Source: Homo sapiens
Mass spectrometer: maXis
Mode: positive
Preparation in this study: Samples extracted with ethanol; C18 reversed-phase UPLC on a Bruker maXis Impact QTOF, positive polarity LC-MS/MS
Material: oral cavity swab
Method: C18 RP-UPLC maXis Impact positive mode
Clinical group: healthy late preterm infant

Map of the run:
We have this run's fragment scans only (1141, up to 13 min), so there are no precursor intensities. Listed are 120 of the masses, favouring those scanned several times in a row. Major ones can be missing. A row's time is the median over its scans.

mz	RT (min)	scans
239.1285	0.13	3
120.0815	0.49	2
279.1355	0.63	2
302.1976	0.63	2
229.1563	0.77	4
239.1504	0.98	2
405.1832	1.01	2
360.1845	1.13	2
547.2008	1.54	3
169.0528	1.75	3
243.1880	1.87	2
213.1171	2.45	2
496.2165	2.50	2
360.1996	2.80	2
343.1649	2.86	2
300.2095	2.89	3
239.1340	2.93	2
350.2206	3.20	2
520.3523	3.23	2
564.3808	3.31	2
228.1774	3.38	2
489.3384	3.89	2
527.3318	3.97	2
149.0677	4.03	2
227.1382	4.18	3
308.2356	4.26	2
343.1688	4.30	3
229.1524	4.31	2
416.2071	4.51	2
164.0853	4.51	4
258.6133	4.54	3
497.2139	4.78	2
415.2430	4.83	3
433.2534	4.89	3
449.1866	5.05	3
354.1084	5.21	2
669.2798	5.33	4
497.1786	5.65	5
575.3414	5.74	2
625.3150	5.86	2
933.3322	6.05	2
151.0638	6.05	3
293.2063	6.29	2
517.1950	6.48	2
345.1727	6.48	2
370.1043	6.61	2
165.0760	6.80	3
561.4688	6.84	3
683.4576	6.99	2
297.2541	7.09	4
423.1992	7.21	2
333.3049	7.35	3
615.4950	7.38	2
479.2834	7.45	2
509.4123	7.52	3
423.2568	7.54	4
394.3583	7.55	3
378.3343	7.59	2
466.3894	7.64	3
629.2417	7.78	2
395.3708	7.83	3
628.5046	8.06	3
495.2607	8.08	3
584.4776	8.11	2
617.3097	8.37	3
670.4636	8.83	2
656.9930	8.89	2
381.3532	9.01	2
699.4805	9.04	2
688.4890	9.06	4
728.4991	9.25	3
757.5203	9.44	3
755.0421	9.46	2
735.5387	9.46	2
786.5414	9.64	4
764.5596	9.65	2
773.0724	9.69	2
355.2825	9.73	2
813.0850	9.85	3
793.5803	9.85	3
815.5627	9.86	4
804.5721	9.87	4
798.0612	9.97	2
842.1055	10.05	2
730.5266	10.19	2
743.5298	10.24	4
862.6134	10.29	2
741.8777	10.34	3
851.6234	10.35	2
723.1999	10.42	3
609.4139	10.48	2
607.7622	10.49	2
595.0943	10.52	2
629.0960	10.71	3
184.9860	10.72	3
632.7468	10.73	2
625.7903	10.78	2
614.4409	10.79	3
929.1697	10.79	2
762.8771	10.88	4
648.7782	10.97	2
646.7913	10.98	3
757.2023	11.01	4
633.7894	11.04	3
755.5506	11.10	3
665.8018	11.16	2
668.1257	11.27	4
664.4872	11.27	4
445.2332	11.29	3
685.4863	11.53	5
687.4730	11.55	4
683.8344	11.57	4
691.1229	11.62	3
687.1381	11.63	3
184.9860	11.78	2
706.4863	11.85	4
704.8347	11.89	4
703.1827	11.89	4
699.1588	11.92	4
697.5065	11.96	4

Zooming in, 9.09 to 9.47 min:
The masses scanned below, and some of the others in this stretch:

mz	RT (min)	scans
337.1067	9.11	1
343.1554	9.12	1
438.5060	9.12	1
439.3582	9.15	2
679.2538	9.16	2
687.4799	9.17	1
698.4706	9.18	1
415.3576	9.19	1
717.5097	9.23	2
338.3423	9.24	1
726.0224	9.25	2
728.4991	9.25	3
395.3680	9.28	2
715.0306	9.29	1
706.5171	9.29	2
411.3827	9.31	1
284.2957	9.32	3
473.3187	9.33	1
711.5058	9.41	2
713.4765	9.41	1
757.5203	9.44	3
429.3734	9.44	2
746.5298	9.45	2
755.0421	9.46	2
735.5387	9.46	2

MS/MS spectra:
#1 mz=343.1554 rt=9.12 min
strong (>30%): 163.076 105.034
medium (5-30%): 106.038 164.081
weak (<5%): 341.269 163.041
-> [M+H]+ of C20H22O5; best candidate, uncertain: Di(propylene glycol) dibenzoate, CC(COCC(C)OC(=O)c1ccccc1)OC(=O)c1ccccc1. (p = 0.61). Likely class: Benzene and substituted derivatives.
Peak formulas, by exact mass: 105.034: C7H5O+; 163.076: C10H11O2+ (C10H12O3 lost)
Ranked candidates for C20H22O5 [M+H]+: Di(propylene glycol) dibenzoate, CC(COCC(C)OC(=O)c1ccccc1)OC(=O)c1ccccc1 0.61; 2-(2-benzoyloxypropoxy)propyl benzoate, CC(COC(=O)c1ccccc1)OCC(C)OC(=O)c1ccccc1 0.11; 3-(3-benzoyloxypropoxy)propyl benzoate, O=C(OCCCOCCCOC(=O)c1ccccc1)c1ccccc1 0.10; 2-(1-benzoyloxypropan-2-yloxy)propyl benzoate, CC(COC(=O)c1ccccc1)OC(C)COC(=O)c1ccccc1 0.09; something else 0.09

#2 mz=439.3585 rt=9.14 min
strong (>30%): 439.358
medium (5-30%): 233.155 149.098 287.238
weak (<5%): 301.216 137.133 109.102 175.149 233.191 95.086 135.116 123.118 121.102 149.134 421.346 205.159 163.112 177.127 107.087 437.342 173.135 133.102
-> Ion C30H47O2+, likely [M+H]+ of C30H46O2; structure open. (p = 0.91). Likely class: Prenol lipids. A better scan would help confirm this.
Peak formulas, by exact mass: 95.086: C7H11+; 107.087: C8H11+; 109.102: C8H13+; 121.102: C9H13+; 123.118: C9H15+; 133.102: C10H13+; 135.116: C10H15+; 137.133: C10H17+; 149.098: C10H13O+; 149.134: C11H17+; 163.112: C11H15O+; 173.135: C13H17+; 175.149: C13H19+; 177.127: C12H17O+; 205.159: C14H21O+; 233.155: C15H21O2+; 233.191: C16H25O+; 287.238: C20H31O+ (C10H16O lost); 301.216: C20H29O2+ (C10H18 lost); 421.346: C30H45O+ (H2O lost); 439.358: precursor
Ranked candidates for C30H46O2 [M+H]+: Olean-12-ene-3,11-dione, CC1(C)CCC2(C)CCC3(C)C(=CC(=O)C4C5(C)CCC(=O)C(C)(C)C5CCC43C)C2C1 0.07; CC1CCC2(C)CCC3(C)C(=CC(=O)C4C5(C)CCC(=O)C(C)(C)C5CCC43C)C2C1C 0.05; CC1(CO)CCC2(C)CCC3(C)C(=CC(=O)C4C5(C)CC=CC(C)(C)C5CCC43C)C2C1 0.05; something else 0.83

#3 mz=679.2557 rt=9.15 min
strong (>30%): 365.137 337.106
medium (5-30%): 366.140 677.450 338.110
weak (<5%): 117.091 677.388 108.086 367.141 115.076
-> Tentative formulas, best first: C40H39O10+ 0.19.

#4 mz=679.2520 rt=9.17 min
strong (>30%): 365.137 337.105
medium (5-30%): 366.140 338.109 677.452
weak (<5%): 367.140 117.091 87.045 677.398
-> Tentative formulas, best first: C40H39O10+ 0.13.

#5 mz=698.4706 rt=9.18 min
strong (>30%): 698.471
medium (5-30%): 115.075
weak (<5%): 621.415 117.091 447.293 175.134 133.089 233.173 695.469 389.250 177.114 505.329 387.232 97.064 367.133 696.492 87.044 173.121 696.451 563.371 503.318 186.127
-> A weak lead: PC 30:4, C38H68NO8P, [M+H]+. A better scan would help confirm this. (p = 0.68).
Peak formulas, by exact mass: 87.044: C4H7O2+; 97.064: C6H9O+; 115.075: C6H11O2+; 117.091: C6H13O2+; 175.134: C9H19O3+; 387.232: C20H36O5P+; 389.250: C20H38O5P+; 447.293: C23H44O6P+; 503.318: C26H48O7P+ (C12H21NO lost); 505.329: C26H50O7P+ (C12H19NO lost); 563.371: C29H56O8P+ (C9H13N lost)

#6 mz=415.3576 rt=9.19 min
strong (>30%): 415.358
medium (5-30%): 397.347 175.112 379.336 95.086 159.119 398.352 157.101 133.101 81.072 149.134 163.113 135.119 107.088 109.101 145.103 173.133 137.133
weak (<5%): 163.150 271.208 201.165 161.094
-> Ion C28H47O2+, likely [M+H]+ of C28H46O2; structure open. (p = 0.78). Likely class: Steroids and steroid derivatives. A better scan would help confirm this.
Peak formulas, by exact mass: 81.072: C6H9+; 95.086: C7H11+; 109.101: C8H13+; 133.101: C10H13+; 135.119: C10H15+; 137.133: C10H17+; 145.103: C11H13+; 149.134: C11H17+; 157.101: C12H13+; 159.119: C12H15+; 163.113: C11H15O+; 163.150: C12H19+; 173.133: C13H17+; 175.112: C12H15O+; 201.165: C15H21+; 271.208: C19H27O+ (C9H20O lost); 379.336: C28H43+ (2 H2O lost); 397.347: C28H45O+ (H2O lost); 415.358: precursor
Ranked candidates for C28H46O2 [M+H]+: 7-Ketocampesterol, CC(C)C(C)CCC(C)C1CCC2C3C(=O)C=C4CC(O)CCC4(C)C3CCC12C 0.16; CCC(CCCC1CCC2C3C(=O)C=C4CC(O)CCC4(C)C3CCC12C)C(C)C 0.09; CC(CCCC(C)(C)C)C1CCC2C3C(=O)C=C4CC(O)CCC4(C)C3CCC12C 0.06; something else 0.69

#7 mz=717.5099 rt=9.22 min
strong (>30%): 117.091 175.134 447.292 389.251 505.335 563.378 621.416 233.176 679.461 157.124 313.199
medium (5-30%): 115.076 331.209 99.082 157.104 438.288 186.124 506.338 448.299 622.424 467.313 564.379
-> Tentative formulas, best first: C46H69O6+ 0.19.

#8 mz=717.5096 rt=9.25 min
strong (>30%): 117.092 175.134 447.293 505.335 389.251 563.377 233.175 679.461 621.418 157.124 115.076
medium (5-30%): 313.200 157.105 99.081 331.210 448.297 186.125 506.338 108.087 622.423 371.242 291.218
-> Tentative formulas, best first: C46H69O6+ 0.13.

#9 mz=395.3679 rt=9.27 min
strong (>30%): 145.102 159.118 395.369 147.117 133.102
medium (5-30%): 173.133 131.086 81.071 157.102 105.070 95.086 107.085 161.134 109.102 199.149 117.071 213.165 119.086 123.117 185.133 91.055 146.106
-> Tentative composition C29H47+. (p = 0.88). Likely class: Steroids and steroid derivatives.
Peak formulas, by exact mass: 81.071: C6H9+; 91.055: C7H7+; 95.086: C7H11+; 105.070: C8H9+; 107.085: C8H11+; 109.102: C8H13+; 117.071: C9H9+; 119.086: C9H11+; 123.117: C9H15+; 131.086: C10H11+; 133.102: C10H13+; 145.102: C11H13+; 147.117: C11H15+; 157.102: C12H13+; 159.118: C12H15+; 161.134: C12H17+; 173.133: C13H17+; 185.133: C14H17+; 199.149: C15H19+ (C14H28 lost); 213.165: C16H21+ (C13H26 lost); 395.369: precursor
Ranked candidates: Ikshusterol, CCC(CCC(C)C1CCC2C3C(O)C=C4CC(O)CCC4(C)C3CCC12C)C(C)C as [M+H-2H2O]+ 0.19; Stigmast-4-ene-3,6-diol, CCC(CCC(C)C1CCC2C3CC(O)C4=CC(O)CCC4(C)C3CCC12C)C(C)C as [M+H-2H2O]+ 0.04; CCC(CCC(C)C1CCC2C3C=CC4=CC=CCC4(C)C3CCC12C)C(C)C as [M+H]+ 0.04; something else 0.73

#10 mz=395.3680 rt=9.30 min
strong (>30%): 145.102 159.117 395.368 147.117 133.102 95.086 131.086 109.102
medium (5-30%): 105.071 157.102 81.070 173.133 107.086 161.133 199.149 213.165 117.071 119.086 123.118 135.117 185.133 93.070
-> Tentative composition C29H47+. (p = 0.88). Likely class: Steroids and steroid derivatives.
Peak formulas, by exact mass: 81.070: C6H9+; 93.070: C7H9+; 95.086: C7H11+; 105.071: C8H9+; 107.086: C8H11+; 109.102: C8H13+; 117.071: C9H9+; 119.086: C9H11+; 123.118: C9H15+; 131.086: C10H11+; 133.102: C10H13+; 135.117: C10H15+; 145.102: C11H13+; 147.117: C11H15+; 157.102: C12H13+; 159.117: C12H15+; 161.133: C12H17+; 173.133: C13H17+; 185.133: C14H17+; 199.149: C15H19+ (C14H28 lost); 213.165: C16H21+ (C13H26 lost); 395.368: precursor
Ranked candidates: Ikshusterol, CCC(CCC(C)C1CCC2C3C(O)C=C4CC(O)CCC4(C)C3CCC12C)C(C)C as [M+H-2H2O]+ 0.19; Stigmast-4-ene-3,6-diol, CCC(CCC(C)C1CCC2C3CC(O)C4=CC(O)CCC4(C)C3CCC12C)C(C)C as [M+H-2H2O]+ 0.04; CCC(CCC(C)C1CCC2C3C=CC4=CC=CCC4(C)C3CCC12C)C(C)C as [M+H]+ 0.04; something else 0.73

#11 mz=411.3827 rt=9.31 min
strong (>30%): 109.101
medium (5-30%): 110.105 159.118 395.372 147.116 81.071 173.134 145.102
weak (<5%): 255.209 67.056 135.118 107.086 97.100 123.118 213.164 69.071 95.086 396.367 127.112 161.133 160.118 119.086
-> Ion C26H51O3+, likely [M+H]+ of C26H50O3; structure open. A better scan would help confirm this. (p = 0.86).
Peak formulas, by exact mass: 67.056: C5H7+; 81.071: C6H9+; 107.086: C8H11+; 109.101: C8H13+; 135.118: C10H15+; 145.102: C11H13+; 147.116: C11H15+; 159.118: C12H15+; 173.134: C13H17+

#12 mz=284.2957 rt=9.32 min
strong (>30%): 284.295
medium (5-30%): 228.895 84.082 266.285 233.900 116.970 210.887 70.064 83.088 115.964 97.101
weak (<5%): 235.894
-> Ion C18H38NO+, likely [M+H]+ of C18H37NO; structure open.

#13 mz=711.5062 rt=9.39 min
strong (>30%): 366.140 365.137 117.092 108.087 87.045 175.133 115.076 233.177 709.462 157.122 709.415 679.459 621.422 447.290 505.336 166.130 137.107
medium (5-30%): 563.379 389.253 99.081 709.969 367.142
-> Low-mass fragments fit 87.045 C4H7O2+.

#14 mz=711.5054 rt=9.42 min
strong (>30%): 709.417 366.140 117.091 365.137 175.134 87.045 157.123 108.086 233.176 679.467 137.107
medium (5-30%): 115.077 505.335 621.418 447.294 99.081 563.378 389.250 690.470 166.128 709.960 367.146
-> Low-mass fragments fit 87.045 C4H7O2+.

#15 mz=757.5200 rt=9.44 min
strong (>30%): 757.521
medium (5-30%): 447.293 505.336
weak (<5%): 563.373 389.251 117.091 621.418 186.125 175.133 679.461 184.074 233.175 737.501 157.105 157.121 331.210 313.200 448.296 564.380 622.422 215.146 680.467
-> Tentative composition C42H75N2NaO6P+. Another ion of the same compound would help confirm this. (p = 0.84).
Peak formulas, by exact mass: 117.091: C6H13O2+; 175.133: C9H19O3+; 186.125: C11H17NNa+; 215.146: C15H19O+

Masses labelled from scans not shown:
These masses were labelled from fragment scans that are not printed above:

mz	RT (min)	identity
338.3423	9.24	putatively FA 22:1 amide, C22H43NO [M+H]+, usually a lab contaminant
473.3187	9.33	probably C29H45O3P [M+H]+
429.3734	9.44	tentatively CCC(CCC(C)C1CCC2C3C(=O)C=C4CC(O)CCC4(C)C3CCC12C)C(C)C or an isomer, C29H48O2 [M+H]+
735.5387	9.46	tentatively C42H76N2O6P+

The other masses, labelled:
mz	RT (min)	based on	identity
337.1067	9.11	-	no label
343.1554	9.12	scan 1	tentatively Di(propylene glycol) dibenzoate, C20H22O5 [M+H]+, usually a lab contaminant
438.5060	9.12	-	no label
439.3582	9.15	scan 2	probably C30H46O2 [M+H]+
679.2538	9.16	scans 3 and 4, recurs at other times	no label (perhaps background, or a peak's tail)
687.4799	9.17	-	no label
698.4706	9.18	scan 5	tentatively PC 30:4, C38H68NO8P [M+H]+
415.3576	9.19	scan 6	probably C28H46O2 [M+H]+
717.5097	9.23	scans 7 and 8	no label
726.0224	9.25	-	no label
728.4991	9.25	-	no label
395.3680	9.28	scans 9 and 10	tentatively C29H47+
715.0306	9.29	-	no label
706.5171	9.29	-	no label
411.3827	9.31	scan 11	probably C26H50O3 [M+H]+
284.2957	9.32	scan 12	probably C18H37NO [M+H]+
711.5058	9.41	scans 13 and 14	no label
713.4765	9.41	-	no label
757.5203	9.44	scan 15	tentatively C42H75N2NaO6P+
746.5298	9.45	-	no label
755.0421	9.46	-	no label